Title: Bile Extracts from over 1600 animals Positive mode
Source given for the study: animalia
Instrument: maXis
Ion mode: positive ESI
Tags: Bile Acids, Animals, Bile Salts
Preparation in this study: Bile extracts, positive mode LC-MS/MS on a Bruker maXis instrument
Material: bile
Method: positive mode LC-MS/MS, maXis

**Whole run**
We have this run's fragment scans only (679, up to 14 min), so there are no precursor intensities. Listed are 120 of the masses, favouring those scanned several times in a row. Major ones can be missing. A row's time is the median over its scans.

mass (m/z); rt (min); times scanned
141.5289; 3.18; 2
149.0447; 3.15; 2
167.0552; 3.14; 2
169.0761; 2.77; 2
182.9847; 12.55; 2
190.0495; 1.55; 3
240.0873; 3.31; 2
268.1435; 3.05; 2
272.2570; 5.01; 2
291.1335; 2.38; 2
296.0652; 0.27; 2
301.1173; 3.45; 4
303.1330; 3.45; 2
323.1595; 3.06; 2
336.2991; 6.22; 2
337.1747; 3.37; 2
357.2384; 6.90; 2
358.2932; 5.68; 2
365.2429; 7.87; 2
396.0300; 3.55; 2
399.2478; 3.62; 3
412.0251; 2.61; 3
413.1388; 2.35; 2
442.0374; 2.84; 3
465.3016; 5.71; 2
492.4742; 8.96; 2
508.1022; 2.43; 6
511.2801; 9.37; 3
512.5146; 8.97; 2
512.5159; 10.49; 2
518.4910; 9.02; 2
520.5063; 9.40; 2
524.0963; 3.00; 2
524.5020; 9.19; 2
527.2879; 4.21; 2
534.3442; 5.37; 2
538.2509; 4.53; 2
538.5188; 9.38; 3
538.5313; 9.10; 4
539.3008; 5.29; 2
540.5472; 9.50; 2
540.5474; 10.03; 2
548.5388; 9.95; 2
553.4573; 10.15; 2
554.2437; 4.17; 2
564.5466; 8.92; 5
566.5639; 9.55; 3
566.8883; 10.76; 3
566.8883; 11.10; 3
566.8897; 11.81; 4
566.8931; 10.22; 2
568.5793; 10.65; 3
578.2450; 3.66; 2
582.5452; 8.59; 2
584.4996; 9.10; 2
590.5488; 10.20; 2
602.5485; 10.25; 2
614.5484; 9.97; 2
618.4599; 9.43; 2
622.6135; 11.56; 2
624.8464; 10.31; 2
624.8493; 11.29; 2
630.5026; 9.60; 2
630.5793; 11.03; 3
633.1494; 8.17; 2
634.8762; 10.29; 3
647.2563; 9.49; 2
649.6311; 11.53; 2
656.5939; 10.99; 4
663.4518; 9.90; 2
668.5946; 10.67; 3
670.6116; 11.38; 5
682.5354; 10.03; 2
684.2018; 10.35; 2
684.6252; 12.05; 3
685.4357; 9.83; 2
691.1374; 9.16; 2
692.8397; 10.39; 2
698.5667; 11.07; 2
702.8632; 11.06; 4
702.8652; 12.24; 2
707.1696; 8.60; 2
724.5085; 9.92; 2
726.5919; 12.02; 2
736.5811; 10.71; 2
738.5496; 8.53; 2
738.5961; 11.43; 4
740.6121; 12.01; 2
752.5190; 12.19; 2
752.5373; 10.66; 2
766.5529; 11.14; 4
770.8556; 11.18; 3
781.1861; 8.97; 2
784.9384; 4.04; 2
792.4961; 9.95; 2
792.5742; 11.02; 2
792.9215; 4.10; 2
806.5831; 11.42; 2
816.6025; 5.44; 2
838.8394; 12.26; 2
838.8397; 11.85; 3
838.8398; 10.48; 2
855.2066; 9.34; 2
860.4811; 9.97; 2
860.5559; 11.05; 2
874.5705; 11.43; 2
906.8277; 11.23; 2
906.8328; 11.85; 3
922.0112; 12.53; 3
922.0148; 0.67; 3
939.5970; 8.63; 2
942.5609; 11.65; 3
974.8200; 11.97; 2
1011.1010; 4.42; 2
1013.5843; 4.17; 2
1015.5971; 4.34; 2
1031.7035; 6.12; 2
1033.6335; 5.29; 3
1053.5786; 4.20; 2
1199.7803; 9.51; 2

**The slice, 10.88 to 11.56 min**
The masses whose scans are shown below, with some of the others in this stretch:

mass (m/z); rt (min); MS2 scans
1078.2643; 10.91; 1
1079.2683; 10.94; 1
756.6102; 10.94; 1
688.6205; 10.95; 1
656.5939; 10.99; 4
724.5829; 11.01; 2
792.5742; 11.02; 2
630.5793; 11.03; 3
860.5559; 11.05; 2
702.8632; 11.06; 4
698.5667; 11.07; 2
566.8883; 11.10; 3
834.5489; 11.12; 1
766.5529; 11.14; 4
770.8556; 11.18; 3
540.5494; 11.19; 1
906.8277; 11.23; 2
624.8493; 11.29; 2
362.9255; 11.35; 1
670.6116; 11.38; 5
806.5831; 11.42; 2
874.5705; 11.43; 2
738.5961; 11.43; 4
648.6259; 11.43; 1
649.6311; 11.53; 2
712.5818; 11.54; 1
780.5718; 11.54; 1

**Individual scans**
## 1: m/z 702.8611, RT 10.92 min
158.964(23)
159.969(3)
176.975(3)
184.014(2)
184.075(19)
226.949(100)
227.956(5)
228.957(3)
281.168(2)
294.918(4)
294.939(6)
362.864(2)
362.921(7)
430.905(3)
Reads as salt cluster ion. Confidence 0.82.

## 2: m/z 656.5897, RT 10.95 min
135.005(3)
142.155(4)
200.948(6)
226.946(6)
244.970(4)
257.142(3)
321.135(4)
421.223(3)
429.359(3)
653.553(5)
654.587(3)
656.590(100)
Tentative composition C41H79NNaO3+. This ion alone may not settle the call.

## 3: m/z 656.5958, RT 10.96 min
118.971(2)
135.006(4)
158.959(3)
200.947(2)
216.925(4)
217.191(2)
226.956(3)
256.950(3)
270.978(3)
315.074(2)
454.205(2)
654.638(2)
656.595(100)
Tentative composition C41H79NNaO3+. This ion alone may not settle the call.

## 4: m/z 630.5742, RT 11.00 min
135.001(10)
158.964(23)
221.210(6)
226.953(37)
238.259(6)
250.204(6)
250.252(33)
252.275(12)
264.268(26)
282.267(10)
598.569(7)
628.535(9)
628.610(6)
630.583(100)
Tentative composition C39H77NNaO3+. This scan alone may not settle the call.

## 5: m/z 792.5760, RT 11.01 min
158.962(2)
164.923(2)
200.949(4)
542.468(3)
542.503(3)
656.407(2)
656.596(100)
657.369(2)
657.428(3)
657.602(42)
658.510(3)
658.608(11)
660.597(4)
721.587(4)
Tentative composition C42H83NO10P+. This scan alone may not settle the call. Confidence 0.72.

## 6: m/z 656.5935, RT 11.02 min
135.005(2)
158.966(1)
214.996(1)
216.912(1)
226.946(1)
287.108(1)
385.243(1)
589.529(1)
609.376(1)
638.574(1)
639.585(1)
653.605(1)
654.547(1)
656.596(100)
Tentative composition C41H79NNaO3+. This ion alone may not settle the call.

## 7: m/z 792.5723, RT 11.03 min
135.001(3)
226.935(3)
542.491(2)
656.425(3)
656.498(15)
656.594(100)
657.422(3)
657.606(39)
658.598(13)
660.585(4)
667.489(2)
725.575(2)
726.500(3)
Tentative composition C42H83NO10P+. This scan alone may not settle the call. Confidence 0.66.
Fragment ions: 656.498: C37H71NO6P+; 657.606: C40H81O6+; 658.598: C39H80NO6+

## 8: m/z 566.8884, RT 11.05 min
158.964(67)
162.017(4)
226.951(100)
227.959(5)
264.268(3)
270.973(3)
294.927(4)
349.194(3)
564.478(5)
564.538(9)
Reads as salt cluster ion. Confidence 0.86.

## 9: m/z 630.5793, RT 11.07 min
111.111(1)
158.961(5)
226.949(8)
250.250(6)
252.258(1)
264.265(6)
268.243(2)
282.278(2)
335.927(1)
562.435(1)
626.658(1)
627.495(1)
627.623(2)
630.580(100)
Tentative composition C39H77NNaO3+. This scan alone may not settle the call.

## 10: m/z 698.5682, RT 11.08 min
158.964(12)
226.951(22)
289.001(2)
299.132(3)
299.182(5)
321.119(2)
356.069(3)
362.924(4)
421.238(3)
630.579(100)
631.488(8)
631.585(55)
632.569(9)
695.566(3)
Reads as inorganic or metal-containing ion. Confidence 0.80.

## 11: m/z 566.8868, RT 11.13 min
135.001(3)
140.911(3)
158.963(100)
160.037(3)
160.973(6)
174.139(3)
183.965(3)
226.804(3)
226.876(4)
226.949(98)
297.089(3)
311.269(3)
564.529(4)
Reads as salt cluster ion. Confidence 0.80.

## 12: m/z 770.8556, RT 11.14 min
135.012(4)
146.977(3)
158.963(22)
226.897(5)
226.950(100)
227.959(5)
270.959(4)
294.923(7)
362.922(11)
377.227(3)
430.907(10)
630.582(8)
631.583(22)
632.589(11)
Reads as salt cluster ion. Confidence 0.90.

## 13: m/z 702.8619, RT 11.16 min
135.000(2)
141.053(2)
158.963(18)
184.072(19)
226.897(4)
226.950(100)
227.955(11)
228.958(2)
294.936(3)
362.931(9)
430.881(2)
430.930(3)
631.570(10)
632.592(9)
Reads as salt cluster ion. Confidence 0.64.

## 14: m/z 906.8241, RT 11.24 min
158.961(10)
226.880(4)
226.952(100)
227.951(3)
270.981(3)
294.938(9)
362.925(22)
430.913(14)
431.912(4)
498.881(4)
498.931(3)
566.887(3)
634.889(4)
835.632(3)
Reads as salt cluster ion. Confidence 0.90.

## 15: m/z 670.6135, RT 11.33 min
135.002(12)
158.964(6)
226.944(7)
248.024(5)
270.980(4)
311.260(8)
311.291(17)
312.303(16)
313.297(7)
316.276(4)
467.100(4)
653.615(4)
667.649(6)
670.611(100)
Likely the lipid Cer 44:5;O2 (C44H79NO3, [M+H]+). This scan alone may not settle the call. Confidence 0.73.
Fragment ions: 311.291: C20H39O2+; 670.611: C44H80NO3+ (precursor)

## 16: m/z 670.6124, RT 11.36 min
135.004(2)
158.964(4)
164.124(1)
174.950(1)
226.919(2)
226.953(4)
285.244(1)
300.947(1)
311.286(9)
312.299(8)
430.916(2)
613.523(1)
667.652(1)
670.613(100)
Tentative composition C44H80NO3+. This scan alone may not settle the call.

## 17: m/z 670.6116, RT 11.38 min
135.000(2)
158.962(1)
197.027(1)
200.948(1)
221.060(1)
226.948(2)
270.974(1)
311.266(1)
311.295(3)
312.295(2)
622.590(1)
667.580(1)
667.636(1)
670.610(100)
Tentative composition C44H80NO3+. This scan alone may not settle the call.

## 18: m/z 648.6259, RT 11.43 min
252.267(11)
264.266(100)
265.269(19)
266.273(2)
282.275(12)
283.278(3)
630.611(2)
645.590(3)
Fragments are those of a ceramide. Mass fits Cer 18:1;O2/24:1, C42H81NO3, as [M+H]+.
Fragment ions: 252.267: C17H34N+; 264.266: C18H34N+; 282.275: C18H36NO+

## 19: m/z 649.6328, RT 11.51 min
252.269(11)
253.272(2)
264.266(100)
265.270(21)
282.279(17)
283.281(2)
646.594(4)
A weak lead: Cer 42:2;O2, C42H81NO3, [M+H]+. What was isolated is the M+1 isotope of that ion. Confidence 0.53.

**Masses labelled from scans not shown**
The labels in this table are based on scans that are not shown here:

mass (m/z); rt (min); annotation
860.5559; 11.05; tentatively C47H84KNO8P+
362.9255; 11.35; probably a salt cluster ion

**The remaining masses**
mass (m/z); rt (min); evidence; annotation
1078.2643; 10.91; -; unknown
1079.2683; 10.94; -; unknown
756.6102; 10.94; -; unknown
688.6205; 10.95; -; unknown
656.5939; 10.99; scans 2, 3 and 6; tentatively C41H79NNaO3+
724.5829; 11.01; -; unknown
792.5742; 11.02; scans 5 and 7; tentatively C42H83NO10P+
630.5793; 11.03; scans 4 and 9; tentatively C39H77NNaO3+
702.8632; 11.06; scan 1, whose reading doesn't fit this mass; unknown
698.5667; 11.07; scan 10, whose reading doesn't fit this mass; unknown
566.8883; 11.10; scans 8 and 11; probably a salt cluster ion
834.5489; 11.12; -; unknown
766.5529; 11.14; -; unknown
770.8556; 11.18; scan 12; probably a salt cluster ion
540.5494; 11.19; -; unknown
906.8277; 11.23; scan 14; probably a salt cluster ion
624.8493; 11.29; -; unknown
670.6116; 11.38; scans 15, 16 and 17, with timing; likely Cer 44:5;O2, C44H79NO3 [M+H]+, though it may just be [M+Na]+ of the molecule that gives 648.6259 (Cer 18:1;O2/24:1)
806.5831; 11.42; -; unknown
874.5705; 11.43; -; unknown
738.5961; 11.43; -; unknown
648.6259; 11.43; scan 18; Cer 18:1;O2/24:1, C42H81NO3 [M+H]+
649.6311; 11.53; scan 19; perhaps an isotope peak of C42H82NO3+
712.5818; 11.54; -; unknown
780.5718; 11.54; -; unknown